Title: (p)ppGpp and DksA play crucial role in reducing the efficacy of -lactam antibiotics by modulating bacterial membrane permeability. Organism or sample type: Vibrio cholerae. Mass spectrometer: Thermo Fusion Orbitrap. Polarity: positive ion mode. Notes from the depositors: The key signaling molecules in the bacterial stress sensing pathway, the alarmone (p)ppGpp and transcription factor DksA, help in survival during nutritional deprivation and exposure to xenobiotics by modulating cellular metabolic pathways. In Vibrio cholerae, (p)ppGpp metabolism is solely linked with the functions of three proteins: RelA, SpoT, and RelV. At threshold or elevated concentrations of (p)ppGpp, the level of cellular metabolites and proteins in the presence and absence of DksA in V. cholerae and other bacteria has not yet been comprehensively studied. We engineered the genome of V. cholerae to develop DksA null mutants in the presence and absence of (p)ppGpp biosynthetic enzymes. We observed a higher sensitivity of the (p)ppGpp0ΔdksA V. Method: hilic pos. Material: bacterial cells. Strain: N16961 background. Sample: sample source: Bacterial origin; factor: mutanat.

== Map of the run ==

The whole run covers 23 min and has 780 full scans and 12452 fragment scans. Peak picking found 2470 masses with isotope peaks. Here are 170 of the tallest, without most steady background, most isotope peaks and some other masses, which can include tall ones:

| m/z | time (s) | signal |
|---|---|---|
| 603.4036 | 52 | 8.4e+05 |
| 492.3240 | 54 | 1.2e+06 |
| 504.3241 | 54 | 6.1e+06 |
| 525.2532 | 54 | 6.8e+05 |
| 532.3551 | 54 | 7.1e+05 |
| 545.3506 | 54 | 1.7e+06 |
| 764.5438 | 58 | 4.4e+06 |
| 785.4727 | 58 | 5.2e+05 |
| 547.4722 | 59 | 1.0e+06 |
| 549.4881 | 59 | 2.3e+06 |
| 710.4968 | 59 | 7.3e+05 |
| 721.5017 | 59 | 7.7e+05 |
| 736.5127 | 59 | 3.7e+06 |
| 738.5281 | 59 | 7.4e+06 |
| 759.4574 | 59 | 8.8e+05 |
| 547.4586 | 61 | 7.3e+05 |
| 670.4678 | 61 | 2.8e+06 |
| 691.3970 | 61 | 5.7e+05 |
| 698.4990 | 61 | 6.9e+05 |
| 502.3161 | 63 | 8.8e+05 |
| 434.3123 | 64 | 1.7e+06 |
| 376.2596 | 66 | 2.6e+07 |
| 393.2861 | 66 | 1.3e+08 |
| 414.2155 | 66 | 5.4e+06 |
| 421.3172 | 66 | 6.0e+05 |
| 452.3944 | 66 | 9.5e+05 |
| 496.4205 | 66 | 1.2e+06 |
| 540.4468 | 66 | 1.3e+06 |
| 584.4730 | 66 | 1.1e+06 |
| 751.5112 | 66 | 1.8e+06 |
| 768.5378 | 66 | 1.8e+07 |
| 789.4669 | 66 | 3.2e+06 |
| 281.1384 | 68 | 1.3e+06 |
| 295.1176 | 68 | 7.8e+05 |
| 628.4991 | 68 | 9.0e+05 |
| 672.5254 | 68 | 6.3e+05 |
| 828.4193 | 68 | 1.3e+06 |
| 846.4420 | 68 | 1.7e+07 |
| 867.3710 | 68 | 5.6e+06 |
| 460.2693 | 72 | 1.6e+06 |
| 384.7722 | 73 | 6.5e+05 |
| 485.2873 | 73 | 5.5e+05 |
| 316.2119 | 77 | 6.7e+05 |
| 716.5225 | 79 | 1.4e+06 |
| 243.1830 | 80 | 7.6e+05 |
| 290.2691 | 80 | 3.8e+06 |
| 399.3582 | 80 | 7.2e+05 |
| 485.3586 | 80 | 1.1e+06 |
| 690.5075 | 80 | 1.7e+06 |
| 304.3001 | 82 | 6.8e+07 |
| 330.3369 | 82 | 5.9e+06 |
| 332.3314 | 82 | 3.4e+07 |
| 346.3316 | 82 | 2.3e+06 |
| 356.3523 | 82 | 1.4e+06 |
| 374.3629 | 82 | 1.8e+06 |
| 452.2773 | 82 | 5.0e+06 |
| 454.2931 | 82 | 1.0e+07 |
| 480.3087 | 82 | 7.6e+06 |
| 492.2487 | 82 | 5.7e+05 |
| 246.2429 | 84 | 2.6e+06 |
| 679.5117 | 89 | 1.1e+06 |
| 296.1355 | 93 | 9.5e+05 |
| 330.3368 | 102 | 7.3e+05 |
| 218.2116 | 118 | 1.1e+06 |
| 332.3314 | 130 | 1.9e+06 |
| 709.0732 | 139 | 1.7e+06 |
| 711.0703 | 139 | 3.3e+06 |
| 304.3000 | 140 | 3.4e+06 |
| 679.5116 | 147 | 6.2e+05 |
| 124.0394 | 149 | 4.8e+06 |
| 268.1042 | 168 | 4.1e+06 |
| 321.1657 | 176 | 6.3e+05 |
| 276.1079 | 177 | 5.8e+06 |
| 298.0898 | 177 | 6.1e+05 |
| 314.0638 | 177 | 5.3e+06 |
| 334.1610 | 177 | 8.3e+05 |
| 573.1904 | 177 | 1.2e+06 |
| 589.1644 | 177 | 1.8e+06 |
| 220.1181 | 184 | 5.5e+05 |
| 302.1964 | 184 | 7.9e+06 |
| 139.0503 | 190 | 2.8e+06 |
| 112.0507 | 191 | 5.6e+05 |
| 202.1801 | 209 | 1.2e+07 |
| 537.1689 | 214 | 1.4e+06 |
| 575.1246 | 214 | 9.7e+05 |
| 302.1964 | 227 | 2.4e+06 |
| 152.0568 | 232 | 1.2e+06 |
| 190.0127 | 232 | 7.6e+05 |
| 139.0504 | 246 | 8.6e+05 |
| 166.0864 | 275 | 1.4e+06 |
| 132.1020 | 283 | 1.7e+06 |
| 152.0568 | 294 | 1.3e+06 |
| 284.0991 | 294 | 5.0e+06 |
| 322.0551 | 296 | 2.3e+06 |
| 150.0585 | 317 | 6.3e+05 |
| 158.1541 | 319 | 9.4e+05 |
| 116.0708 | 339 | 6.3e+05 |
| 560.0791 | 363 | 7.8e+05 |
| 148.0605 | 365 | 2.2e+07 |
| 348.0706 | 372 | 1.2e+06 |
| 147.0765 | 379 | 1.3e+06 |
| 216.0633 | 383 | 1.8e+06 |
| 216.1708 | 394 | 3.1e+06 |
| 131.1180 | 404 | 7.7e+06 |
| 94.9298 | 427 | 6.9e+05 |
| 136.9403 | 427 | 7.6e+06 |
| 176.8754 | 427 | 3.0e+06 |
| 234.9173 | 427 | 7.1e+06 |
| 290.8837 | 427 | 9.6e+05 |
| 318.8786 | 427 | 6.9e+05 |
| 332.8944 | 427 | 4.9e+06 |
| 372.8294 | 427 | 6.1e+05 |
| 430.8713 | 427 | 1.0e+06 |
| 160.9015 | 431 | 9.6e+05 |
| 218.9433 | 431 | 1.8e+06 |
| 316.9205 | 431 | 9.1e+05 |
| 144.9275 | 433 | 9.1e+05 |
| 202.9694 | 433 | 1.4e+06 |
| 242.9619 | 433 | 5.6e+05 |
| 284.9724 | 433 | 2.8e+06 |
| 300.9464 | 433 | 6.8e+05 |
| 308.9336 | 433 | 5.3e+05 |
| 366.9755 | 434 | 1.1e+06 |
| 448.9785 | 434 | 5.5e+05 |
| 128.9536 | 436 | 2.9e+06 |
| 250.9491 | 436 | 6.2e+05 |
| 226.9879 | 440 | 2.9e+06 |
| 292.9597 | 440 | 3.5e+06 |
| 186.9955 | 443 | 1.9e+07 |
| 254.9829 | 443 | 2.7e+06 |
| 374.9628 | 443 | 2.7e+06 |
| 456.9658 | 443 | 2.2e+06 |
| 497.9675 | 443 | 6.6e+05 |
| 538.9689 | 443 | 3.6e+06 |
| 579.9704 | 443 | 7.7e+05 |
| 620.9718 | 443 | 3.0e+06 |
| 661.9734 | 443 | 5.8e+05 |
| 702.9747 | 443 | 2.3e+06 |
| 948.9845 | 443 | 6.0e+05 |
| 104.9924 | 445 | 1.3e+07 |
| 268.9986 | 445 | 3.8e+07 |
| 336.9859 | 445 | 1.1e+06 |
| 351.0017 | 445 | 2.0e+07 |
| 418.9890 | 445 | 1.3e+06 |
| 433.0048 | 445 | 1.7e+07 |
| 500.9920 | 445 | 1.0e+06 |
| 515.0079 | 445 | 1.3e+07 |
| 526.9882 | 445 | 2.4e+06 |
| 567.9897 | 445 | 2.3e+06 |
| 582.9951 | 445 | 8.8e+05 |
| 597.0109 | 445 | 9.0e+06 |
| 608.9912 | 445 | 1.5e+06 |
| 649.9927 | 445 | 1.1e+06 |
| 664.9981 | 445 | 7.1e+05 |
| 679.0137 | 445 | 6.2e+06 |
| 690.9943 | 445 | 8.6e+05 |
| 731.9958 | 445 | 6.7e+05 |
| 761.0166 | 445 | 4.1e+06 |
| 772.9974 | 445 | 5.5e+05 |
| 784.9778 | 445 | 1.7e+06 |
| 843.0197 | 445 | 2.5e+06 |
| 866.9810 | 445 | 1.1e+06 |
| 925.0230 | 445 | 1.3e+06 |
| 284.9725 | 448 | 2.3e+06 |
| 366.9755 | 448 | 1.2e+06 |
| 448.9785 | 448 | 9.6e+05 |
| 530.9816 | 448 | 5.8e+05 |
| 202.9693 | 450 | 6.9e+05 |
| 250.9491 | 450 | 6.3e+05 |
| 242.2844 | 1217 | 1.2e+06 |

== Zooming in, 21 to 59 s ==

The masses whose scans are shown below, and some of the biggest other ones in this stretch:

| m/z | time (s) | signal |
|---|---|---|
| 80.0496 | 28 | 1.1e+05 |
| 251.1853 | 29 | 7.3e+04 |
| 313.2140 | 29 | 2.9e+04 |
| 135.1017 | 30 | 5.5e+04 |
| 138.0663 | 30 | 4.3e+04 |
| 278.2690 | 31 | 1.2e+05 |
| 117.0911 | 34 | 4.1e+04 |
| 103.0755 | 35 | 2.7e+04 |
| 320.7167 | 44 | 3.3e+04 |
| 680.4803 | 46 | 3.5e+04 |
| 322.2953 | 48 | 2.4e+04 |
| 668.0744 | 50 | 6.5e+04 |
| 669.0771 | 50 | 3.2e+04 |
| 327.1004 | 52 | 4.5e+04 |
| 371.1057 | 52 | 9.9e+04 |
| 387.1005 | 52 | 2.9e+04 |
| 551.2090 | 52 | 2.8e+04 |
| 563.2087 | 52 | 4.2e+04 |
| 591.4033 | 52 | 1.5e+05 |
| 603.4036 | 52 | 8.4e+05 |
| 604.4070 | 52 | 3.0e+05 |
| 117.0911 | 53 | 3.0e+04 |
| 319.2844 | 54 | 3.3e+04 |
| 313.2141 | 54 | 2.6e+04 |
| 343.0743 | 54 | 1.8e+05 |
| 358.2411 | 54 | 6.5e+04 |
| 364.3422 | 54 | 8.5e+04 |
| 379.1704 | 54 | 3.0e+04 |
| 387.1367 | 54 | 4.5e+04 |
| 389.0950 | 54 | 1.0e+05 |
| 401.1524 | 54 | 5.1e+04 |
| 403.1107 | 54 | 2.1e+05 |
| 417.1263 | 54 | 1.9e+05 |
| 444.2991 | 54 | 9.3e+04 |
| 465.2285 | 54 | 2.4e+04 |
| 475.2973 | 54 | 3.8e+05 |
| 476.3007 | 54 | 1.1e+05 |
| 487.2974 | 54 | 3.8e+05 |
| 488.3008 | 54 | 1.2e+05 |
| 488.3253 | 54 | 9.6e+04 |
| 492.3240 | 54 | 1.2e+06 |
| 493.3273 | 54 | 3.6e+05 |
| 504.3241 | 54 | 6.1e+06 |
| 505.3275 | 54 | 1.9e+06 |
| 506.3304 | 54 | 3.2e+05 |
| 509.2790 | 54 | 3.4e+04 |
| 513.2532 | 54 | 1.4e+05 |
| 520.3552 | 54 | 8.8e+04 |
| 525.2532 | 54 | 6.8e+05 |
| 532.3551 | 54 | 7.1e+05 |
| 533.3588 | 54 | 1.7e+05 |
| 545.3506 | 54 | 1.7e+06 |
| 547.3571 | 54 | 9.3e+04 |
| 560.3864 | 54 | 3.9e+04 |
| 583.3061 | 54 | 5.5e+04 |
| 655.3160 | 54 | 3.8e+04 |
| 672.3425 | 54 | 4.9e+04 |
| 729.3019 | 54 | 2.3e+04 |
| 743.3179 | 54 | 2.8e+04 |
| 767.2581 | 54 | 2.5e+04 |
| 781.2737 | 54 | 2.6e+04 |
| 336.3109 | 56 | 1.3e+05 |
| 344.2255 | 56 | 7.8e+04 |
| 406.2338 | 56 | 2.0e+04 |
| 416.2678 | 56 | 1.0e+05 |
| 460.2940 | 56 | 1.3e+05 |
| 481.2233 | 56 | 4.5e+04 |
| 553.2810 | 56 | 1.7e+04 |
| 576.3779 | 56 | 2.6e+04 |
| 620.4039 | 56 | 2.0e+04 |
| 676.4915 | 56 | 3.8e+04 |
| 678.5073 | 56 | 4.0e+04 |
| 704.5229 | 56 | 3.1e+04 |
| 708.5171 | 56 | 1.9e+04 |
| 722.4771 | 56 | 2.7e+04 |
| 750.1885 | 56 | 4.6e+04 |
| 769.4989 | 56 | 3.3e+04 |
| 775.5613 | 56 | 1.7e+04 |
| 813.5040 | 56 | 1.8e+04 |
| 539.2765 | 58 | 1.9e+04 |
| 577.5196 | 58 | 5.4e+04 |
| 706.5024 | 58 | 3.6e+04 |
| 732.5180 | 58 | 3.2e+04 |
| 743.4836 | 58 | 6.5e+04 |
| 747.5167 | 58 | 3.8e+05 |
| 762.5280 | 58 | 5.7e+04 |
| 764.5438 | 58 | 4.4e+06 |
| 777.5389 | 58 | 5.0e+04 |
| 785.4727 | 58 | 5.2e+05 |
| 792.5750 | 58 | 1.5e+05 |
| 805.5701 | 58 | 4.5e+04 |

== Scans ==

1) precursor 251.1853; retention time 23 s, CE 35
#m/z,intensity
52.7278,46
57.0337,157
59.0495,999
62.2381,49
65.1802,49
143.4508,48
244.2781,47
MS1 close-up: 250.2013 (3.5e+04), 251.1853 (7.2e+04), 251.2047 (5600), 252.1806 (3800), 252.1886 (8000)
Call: Assigned ions: 59.0495 C3H7O+, 57.0337 C3H5O+. Composition C12H27O5+; not identified further.
Ranked candidates for C12H26O5 [M+H]+: Tetrapropylene glycol, CC(O)COC(C)COC(C)COC(C)CO: 40% | CC(O)COC(C)COCC(C)OCC(C)O: 21% | CCC(O)OC(C)COCC(C)OC(O)CC: 7% | not listed: 32%

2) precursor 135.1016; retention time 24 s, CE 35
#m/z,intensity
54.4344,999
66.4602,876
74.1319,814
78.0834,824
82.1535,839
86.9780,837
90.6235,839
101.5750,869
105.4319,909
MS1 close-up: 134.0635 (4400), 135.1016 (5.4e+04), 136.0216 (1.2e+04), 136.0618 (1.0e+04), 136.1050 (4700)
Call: Ion formula probably C6H15O3+. This scan alone may not settle the call. Much of the strong signal is not assigned to this ion.

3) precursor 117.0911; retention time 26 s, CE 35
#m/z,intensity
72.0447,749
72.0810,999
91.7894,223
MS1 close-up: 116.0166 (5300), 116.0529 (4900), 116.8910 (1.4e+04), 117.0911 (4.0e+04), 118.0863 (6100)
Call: C6H13O2+; most likely C6H12O2 as [M+H]+. No structure assigned. Much of the strong signal is not assigned to this ion.

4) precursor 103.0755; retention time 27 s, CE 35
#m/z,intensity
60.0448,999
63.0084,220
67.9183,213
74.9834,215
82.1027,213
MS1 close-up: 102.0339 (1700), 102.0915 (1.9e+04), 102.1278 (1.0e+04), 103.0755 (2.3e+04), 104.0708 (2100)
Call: C5H11O2+; most likely C5H10O2 as [M+H]+. No structure assigned. Much of the strong signal is not assigned to this ion.

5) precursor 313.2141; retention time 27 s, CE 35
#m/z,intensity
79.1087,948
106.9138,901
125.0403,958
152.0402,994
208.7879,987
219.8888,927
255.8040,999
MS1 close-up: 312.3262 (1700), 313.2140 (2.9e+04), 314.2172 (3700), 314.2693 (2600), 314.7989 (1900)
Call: Composition C16H34KO3+; not identified further. This ion alone may not settle the call. Much of the strong signal is not assigned to this ion.

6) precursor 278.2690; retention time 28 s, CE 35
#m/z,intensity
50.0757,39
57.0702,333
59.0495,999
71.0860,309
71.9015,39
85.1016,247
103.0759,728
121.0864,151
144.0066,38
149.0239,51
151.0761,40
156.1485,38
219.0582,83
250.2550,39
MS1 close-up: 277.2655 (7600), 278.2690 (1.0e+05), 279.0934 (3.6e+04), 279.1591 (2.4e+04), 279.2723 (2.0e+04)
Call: Fragment formulas: 103.0759 C5H11O2+, 71.0860 C5H11+, 59.0495 C3H7O+, 57.0702 C4H9+. [M+NH4]+ of C15H32O3; a weak lead is 1-[2-(2-methoxyethoxy)ethoxy]decane, CCCCCCCCCCOCCOCCOC or something close to it.

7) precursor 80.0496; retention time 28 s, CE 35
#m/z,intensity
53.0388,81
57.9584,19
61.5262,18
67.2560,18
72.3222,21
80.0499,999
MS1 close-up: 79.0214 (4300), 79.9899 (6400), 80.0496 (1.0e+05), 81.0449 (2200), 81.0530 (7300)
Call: Mass differences fit HCN to 53.0388. Composition C5H6N+; not identified further. This scan alone may not settle the call.

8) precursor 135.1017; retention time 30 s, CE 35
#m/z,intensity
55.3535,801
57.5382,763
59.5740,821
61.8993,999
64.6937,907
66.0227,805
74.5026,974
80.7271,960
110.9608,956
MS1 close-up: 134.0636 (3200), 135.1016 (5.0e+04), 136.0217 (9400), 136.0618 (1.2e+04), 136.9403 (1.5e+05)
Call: C6H15O3+; most likely C6H14O3 as [M+H]+. No structure assigned. Much of the strong signal is not assigned to this ion.

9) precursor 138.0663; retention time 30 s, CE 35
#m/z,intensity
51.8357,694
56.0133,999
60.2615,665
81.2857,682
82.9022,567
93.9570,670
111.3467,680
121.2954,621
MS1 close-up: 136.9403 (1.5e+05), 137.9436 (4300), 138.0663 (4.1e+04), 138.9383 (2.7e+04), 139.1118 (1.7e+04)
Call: Composition C6H8N3O+; not identified further. Much of the strong signal is not assigned to this ion.

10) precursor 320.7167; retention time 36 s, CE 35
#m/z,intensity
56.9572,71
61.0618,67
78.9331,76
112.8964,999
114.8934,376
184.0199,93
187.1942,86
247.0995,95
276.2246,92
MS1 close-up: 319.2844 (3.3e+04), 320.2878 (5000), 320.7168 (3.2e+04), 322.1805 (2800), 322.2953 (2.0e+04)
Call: Reads as inorganic or metal-containing ion.

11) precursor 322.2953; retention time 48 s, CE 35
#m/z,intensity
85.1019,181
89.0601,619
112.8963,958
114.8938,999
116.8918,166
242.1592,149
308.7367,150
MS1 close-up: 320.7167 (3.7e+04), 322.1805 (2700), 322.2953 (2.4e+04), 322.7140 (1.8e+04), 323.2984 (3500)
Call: Unknown.

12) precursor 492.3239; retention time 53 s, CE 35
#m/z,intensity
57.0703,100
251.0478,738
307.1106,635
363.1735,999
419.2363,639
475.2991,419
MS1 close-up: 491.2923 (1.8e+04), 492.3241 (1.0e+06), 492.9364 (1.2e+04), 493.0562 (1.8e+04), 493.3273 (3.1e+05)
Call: Mass differences fit NH3 to 475.2991. Assigned ions: 419.2363 C24H36O4P+, 363.1735 C20H28O4P+, 307.1106 C16H20O4P+, 251.0478 C12H12O4P+. [M+NH4]+ of C28H43O4P; best candidate, uncertain: bis(2,4-ditert-butylphenyl) hydrogen phosphate, CC(C)(C)c1ccc(OP(=O)(O)Oc2ccc(C(C)(C)C)cc2C(C)(C)C)c(C(C)(C)C)c1. Likely class: Organic phosphoric acids and derivatives.
Ranked candidates for C28H43O4P [M+NH4]+: bis(2,4-ditert-butylphenyl) hydrogen phosphate, CC(C)(C)c1ccc(OP(=O)(O)Oc2ccc(C(C)(C)C)cc2C(C)(C)C)c(C(C)(C)C)c1: 64% | bis(2,6-ditert-butylphenyl) hydrogen phosphate, CC(C)(C)c1cccc(C(C)(C)C)c1OP(=O)(O)Oc1c(C(C)(C)C)cccc1C(C)(C)C: 4% | bis(3,5-ditert-butylphenyl) hydrogen phosphate, CC(C)(C)c1cc(OP(=O)(O)Oc2cc(C(C)(C)C)cc(C(C)(C)C)c2)cc(C(C)(C)C)c1: 3% | not listed: 29%

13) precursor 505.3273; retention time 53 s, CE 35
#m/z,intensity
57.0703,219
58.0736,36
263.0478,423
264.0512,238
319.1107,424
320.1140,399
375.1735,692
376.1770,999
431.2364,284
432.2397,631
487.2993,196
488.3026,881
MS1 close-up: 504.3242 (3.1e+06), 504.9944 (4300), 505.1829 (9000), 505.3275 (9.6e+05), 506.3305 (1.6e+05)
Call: Mass differences fit NH3 to 488.3026. Ion formula probably C29H47NO4P+. What was isolated is the M+1 isotope of that ion.

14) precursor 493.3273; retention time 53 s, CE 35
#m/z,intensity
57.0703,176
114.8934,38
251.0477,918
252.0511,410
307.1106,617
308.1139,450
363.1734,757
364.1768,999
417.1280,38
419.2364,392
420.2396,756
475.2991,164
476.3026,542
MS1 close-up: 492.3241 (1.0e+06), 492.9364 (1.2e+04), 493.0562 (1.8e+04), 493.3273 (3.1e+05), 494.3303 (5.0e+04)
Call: Mass differences fit NH3 to 476.3026. Composition C28H47NO4P+; not identified further. What was isolated is the M+1 isotope of that ion.

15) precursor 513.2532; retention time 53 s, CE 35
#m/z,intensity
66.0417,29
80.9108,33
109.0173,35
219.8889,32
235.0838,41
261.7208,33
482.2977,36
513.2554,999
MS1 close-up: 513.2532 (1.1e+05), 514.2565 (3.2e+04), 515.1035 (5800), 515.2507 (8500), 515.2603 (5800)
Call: Elutes with scan 12, and the two masses fit one molecule, C28H43O4P, as [M+NH4]+ there and [M+K]+ here. The ion is then C28H43KO4P+.

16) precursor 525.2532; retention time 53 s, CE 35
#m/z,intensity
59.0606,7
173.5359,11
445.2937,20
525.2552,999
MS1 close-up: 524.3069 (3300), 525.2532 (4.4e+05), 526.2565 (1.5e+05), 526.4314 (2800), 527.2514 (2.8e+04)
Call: Ion formula probably C29H43KO4P+. This ion alone may not settle the call.

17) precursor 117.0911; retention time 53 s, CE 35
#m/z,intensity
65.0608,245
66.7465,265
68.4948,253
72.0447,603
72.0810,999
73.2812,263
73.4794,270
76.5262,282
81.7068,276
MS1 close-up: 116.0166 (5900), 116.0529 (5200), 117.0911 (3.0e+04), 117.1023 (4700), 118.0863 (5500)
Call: Composition C6H13O2+; not identified further. May be an in-source fragment. Much of the strong signal is not assigned to this ion.

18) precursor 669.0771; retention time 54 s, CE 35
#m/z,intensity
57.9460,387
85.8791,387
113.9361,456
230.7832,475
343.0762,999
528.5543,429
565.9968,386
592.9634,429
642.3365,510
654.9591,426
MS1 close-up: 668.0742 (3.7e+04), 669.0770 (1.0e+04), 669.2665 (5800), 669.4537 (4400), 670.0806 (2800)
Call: Reads as inorganic or metal-containing ion. The spectrum may be mixed.

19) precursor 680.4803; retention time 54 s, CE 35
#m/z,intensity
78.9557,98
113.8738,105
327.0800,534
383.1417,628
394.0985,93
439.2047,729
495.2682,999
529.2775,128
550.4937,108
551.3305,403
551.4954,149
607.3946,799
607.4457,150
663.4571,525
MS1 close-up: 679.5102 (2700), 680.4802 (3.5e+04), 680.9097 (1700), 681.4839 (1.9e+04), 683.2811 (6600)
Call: Mass differences fit NH3 to 663.4571. Assigned ions: 607.3946 C38H56O4P+, 495.2682 C30H40O4P+. [M+NH4]+ of C42H63O4P, probably Tris(2,4-di-tert-butylphenyl)phosphate, CC(C)(C)c1ccc(OP(=O)(Oc2ccc(C(C)(C)C)cc2C(C)(C)C)Oc2ccc(C(C)(C)C)cc2C(C)(C)C)c(C(C)(C)C)c1.
Ranked candidates for C42H63O4P [M+NH4]+: Tris(2,4-di-tert-butylphenyl)phosphate, CC(C)(C)c1ccc(OP(=O)(Oc2ccc(C(C)(C)C)cc2C(C)(C)C)Oc2ccc(C(C)(C)C)cc2C(C)(C)C)c(C(C)(C)C)c1: 82% | not listed: 18%

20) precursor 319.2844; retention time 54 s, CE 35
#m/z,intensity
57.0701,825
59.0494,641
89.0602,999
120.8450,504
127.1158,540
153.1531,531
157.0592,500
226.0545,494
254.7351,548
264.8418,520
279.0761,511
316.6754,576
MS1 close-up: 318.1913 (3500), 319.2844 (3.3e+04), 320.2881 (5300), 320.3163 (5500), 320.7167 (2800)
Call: Ion formula probably C18H39O4+. Much of the strong signal is not assigned to this ion.

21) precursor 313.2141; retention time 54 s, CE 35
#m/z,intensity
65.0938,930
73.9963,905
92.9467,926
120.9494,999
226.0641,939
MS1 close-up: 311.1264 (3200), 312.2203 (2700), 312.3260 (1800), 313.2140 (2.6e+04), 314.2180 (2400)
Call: Composition C16H34KO3+; not identified further. This ion alone may not settle the call. Much of the strong signal is not assigned to this ion.

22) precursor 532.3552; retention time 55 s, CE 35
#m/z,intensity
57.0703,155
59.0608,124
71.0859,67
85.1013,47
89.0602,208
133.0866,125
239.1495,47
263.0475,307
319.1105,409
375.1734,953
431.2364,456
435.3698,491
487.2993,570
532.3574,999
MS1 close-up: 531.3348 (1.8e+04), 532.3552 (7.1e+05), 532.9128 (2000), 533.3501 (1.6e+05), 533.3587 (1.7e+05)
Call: Mass differences fit C2H7N to 487.2993.

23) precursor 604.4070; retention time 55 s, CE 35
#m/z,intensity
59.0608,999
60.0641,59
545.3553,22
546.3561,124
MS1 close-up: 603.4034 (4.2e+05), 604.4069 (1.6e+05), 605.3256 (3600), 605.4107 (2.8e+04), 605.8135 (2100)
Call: Unknown.

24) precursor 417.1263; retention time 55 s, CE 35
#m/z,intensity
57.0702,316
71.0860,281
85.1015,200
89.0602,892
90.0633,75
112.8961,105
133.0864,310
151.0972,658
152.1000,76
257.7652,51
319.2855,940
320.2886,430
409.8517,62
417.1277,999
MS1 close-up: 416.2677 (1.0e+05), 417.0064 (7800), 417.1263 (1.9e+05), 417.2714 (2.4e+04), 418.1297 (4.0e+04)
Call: Unknown.

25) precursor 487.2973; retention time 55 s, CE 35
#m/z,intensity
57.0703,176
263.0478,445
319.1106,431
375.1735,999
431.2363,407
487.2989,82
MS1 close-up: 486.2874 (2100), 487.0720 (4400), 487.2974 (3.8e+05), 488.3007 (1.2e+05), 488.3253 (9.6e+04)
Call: Appears at about the same time as scan 16, and together they fit one molecule, C29H43O4P, as [M+K]+ there and [M+H]+ here. Mass differences fit C4H8 to 431.2363. Assigned ions: 375.1735 C21H28O4P+, 263.0478 C13H12O4P+. [M+H]+ of C29H43O4P; best candidate, uncertain: CC(C)(C)c1cc2c(c(C(C)(C)C)c1)OP(=O)(O)Oc1c(cc(C(C)(C)C)cc1C(C)(C)C)C2. Likely class: Organic phosphoric acids and derivatives.
Ranked candidates for C29H43O4P [M+H]+: CC(C)(C)c1cc2c(c(C(C)(C)C)c1)OP(=O)(O)Oc1c(cc(C(C)(C)C)cc1C(C)(C)C)C2: 54% | CC(C)(C)c1ccc2c(C(C)(C)C)c1Cc1c(C(C)(C)C)ccc(c1C(C)(C)C)OP(=O)(O)O2: 4% | COP1(=O)Oc2c(cc(C(C)(C)C)cc2C(C)(C)C)-c2cc(C(C)(C)C)cc(C(C)(C)C)c2O1: 4% | CC(C)(C)c1cc2c(c(C(C)(C)C)c1)Cc1c(cc(C(C)(C)C)cc1C(C)(C)C)OP(=O)(O)O2: 4% | not listed: 34%

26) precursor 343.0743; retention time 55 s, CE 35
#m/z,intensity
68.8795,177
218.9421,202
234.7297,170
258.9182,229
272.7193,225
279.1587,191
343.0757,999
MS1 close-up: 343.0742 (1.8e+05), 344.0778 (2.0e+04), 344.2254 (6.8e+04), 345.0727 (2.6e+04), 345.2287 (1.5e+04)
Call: Reads as inorganic or metal-containing ion.

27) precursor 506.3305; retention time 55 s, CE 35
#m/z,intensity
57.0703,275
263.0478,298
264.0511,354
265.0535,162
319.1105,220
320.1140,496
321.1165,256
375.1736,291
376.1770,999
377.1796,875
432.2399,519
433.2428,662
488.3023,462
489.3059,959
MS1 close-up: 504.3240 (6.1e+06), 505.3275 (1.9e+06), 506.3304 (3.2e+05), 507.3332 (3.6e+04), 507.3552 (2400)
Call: Mass differences fit NH3 to 489.3059. Ion formula probably C29H47NO4P+. What was isolated is the M+2 isotope of that ion.

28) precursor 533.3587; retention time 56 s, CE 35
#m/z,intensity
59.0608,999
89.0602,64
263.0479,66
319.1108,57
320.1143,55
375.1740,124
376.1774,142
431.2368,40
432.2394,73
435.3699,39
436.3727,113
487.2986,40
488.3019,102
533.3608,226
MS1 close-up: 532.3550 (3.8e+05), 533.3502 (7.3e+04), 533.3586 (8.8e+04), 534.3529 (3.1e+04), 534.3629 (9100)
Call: Mass differences fit C2H7N to 488.3019. Formula candidates: C30H49N2O6+ 0.29.

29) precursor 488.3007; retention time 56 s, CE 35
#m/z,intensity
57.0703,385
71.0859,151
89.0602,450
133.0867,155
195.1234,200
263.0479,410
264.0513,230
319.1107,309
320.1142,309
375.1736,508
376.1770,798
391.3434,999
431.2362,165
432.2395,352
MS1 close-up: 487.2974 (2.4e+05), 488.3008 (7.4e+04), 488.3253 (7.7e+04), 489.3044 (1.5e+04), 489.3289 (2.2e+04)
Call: Mass differences fit C4H8 to 432.2395. Composition C29H44O4P+; not identified further. What was isolated is the M+1 isotope of that ion. The spectrum may be mixed.

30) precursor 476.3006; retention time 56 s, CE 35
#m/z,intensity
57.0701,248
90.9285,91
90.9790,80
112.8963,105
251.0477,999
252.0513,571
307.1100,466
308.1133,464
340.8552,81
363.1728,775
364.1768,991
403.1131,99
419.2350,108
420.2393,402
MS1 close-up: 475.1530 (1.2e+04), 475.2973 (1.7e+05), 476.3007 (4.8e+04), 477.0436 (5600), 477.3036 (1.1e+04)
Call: Mass differences fit C4H8 to 420.2393. [M+H]+ of C28H43O4P; best candidate, uncertain: bis(2,4-ditert-butylphenyl) hydrogen phosphate, CC(C)(C)c1ccc(OP(=O)(O)Oc2ccc(C(C)(C)C)cc2C(C)(C)C)c(C(C)(C)C)c1. What was isolated is the M+1 isotope of that ion.

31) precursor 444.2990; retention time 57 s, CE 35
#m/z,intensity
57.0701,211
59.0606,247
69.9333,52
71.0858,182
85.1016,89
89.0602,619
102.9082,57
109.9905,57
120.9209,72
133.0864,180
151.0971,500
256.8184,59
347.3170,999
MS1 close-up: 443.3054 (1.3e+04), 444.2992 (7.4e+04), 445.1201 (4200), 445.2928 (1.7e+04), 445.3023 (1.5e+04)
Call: Assigned ions: 347.3170 C20H43O4+, 151.0971 C6H15O4+, 89.0602 C4H9O2+. [M+NH4]+ of C20H42O7S; probably 2-[2-(2-tetradecoxyethoxy)ethoxy]ethyl hydrogen sulfate, CCCCCCCCCCCCCCOCCOCCOCCOS(=O)(=O)O or a near isomer. Likely class: Organic sulfuric acids and derivatives.

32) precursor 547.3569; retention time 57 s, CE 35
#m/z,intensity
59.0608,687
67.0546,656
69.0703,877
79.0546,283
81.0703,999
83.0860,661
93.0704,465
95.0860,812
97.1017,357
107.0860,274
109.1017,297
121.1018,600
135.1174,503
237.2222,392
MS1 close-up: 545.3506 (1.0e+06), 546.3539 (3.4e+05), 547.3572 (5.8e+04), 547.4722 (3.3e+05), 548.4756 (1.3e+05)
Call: Formula candidates: C31H51N2O4S+ 0.65; C39H47O2+ 0.35. Assuming C31H51N2O4S+: assigned product ions: 95.0860 C7H11+, 81.0703 C6H9+, 69.0703 C5H9+, 59.0608 C2H7N2+. The spectrum may be mixed.

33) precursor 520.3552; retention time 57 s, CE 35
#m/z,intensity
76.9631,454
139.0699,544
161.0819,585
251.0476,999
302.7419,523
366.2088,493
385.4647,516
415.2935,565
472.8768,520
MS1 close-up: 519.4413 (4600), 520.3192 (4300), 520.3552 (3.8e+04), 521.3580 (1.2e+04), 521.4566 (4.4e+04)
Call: Ion formula probably C30H51NO4P+. This scan alone may not settle the call.

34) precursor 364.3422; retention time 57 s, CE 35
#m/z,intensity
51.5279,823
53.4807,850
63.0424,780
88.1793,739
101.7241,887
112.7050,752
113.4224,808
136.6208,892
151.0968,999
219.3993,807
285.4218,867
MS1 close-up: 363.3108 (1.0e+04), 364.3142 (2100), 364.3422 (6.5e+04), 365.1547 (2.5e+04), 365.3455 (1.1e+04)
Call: Composition C20H46NO4+; not identified further. This scan alone may not settle the call. Much of the strong signal is not assigned to this ion.

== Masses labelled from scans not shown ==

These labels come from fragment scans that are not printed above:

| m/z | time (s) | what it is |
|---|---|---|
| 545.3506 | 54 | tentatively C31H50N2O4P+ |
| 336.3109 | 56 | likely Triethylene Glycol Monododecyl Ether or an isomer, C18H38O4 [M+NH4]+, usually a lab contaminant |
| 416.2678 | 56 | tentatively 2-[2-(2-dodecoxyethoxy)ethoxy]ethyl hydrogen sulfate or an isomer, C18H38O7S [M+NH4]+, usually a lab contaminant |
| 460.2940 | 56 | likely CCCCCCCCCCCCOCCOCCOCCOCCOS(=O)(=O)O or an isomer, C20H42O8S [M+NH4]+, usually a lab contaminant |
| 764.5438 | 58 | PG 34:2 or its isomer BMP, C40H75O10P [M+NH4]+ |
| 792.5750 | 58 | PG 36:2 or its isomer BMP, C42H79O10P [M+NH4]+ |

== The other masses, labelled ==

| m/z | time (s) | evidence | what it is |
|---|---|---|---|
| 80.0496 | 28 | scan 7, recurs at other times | probably C5H6N+ (perhaps background, or a peak's tail) |
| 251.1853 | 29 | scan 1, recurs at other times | C12H27O5+ (perhaps background, or a peak's tail) |
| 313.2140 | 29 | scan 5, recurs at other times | probably C16H34KO3+ (the spectrum may be mixed) (perhaps background, or a peak's tail) |
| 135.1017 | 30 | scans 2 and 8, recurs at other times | probably C6H14O3 [M+H]+ (the spectrum may be mixed) (perhaps background, or a peak's tail) |
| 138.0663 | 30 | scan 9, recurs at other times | probably C6H8N3O+ (the spectrum may be mixed) (perhaps background, or a peak's tail) |
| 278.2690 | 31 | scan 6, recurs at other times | tentatively 1-[2-(2-methoxyethoxy)ethoxy]decane or an isomer, C15H32O3 [M+NH4]+, usually a lab contaminant (perhaps background, or a peak's tail) |
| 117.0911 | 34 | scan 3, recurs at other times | probably C6H12O2 [M+H]+ (the spectrum may be mixed) (perhaps background, or a peak's tail) |
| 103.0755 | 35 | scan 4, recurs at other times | probably C5H10O2 [M+H]+ (the spectrum may be mixed) (perhaps background, or a peak's tail) |
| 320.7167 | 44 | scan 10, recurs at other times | probably an inorganic or metal-containing ion (perhaps background, or a peak's tail) |
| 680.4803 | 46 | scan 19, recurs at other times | likely Tris(2,4-di-tert-butylphenyl)phosphate, C42H63O4P [M+NH4]+, usually a lab contaminant (perhaps background, or a peak's tail) |
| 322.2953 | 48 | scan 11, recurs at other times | unknown (perhaps background, or a peak's tail) |
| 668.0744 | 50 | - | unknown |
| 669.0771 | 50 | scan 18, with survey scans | probably an isotope peak of 668.0744 |
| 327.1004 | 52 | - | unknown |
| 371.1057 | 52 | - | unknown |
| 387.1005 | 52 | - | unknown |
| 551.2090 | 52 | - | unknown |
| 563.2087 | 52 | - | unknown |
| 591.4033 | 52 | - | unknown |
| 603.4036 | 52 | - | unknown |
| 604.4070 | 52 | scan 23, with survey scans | probably an isotope peak of 603.4036 |
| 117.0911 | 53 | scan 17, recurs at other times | probably C6H13O2+ (the spectrum may be mixed) (perhaps background, or a peak's tail) |
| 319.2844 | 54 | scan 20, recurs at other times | tentatively C18H39O4+ (the spectrum may be mixed) (perhaps background, or a peak's tail) |
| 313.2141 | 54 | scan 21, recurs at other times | probably C16H34KO3+ (the spectrum may be mixed) (perhaps background, or a peak's tail) |
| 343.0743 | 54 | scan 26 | probably an inorganic or metal-containing ion |
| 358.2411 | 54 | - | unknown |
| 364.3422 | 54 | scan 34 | probably C20H46NO4+ (the spectrum may be mixed), in a PEG-type series, so probably a contaminant |
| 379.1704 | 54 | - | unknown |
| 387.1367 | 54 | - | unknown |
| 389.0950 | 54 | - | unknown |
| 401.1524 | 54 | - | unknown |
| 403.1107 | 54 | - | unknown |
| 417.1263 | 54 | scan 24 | unknown |
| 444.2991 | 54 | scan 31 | likely 2-[2-(2-tetradecoxyethoxy)ethoxy]ethyl hydrogen sulfate or an isomer, C20H42O7S [M+NH4]+, usually a lab contaminant |
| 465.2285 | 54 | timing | probably [M+K]+ of the molecule that gives 444.2991 (C20H42O7S), usually a lab contaminant |
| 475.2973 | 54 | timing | probably [M+H]+ of the molecule that gives 492.3240 (C28H43O4P), usually a lab contaminant |
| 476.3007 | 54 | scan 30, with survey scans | probably an isotope peak of 475.2973 |
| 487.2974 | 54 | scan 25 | tentatively CC(C)(C)c1cc2c(c(C(C)(C)C)c1)OP(=O)(O)Oc1c(cc(C(C)(C)C)cc1C(C)(C)C)C2, C29H43O4P [M+H]+, usually a lab contaminant |
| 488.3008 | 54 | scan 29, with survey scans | probably an isotope peak of 487.2974 |
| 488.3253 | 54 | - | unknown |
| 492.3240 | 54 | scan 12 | tentatively bis(2,4-ditert-butylphenyl) hydrogen phosphate, C28H43O4P [M+NH4]+, usually a lab contaminant |
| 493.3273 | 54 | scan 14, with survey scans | probably an isotope peak of 492.3240 |
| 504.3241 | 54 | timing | probably [M+NH4]+ of the molecule that gives 487.2974 (C29H43O4P), usually a lab contaminant |
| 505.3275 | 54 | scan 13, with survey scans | probably an isotope peak of 504.3241 |
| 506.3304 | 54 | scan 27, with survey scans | probably an isotope peak of 504.3241 |
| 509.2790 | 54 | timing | probably [M+Na]+ of the molecule that gives 487.2974 (C29H43O4P), usually a lab contaminant |
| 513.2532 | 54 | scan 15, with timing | probably [M+K]+ of the molecule that gives 492.3240 (C28H43O4P), usually a lab contaminant |
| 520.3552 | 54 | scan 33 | tentatively C30H51NO4P+ |
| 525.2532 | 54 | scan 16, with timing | probably [M+K]+ of the molecule that gives 487.2974 (C29H43O4P), usually a lab contaminant |
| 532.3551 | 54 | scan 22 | unknown |
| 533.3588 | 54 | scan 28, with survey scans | probably an isotope peak of 532.3551 |
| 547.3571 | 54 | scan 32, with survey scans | probably an isotope peak of 545.3506 |
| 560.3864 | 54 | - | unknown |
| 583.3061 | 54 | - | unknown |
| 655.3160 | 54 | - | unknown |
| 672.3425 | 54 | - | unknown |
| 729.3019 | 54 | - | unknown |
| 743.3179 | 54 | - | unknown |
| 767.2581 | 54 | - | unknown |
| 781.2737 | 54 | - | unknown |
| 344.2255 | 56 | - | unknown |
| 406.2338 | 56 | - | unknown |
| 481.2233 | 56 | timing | probably [M+K]+ of the molecule that gives 460.2940 (likely CCCCCCCCCCCCOCCOCCOCCOCCOS(=O)(=O)O or an isomer), usually a lab contaminant |
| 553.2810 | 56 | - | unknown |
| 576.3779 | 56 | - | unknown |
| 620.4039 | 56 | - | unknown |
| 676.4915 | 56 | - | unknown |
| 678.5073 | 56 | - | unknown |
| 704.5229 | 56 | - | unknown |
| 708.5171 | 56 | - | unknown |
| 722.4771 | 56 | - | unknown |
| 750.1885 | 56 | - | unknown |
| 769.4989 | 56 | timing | probably [M+Na]+ of the molecule that gives 764.5438 (PG 34:2 or its isomer BMP) |
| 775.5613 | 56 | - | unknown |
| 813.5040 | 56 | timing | probably [M+K]+ of the molecule that gives 792.5750 (PG 36:2 or its isomer BMP) |
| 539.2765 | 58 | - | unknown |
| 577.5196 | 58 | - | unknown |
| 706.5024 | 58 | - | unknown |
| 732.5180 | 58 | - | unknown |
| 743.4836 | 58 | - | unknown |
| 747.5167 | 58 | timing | probably [M+H]+ of the molecule that gives 764.5438 (PG 34:2 or its isomer BMP) |
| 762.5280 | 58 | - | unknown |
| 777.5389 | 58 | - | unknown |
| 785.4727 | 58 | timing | probably [M+K]+ of the molecule that gives 764.5438 (PG 34:2 or its isomer BMP) |
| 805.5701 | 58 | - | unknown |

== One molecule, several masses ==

- At 54 s, 2 masses probably come from one molecule, likely 2-[2-(2-tetradecoxyethoxy)ethoxy]ethyl hydrogen sulfate or an isomer (C20H42O7S), usually a lab contaminant: 444.2991 [M+NH4]+ and 465.2285 [M+K]+.
- At 54 s, 3 masses probably come from one molecule, tentatively bis(2,4-ditert-butylphenyl) hydrogen phosphate (C28H43O4P), usually a lab contaminant: 492.3240 [M+NH4]+, 475.2973 [M+H]+ and 513.2532 [M+K]+.
- At 54 s, 4 masses probably come from one molecule, tentatively CC(C)(C)c1cc2c(c(C(C)(C)C)c1)OP(=O)(O)Oc1c(cc(C(C)(C)C)cc1C(C)(C)C)C2 (C29H43O4P), usually a lab contaminant: 487.2974 [M+H]+, 509.2790 [M+Na]+, 504.3241 [M+NH4]+ and 525.2532 [M+K]+.
- At 56 s, 2 masses probably come from one molecule, likely CCCCCCCCCCCCOCCOCCOCCOCCOS(=O)(=O)O or an isomer (C20H42O8S), usually a lab contaminant: 460.2940 [M+NH4]+ and 481.2233 [M+K]+.
- At 58 s, 4 masses probably come from one molecule, PG 34:2 or its isomer BMP (C40H75O10P): 764.5438 [M+NH4]+, 747.5167 [M+H]+, 769.4989 [M+Na]+ and 785.4727 [M+K]+.
- At 58 s, 2 masses probably come from one molecule, PG 36:2 or its isomer BMP (C42H79O10P): 792.5750 [M+NH4]+ and 813.5040 [M+K]+.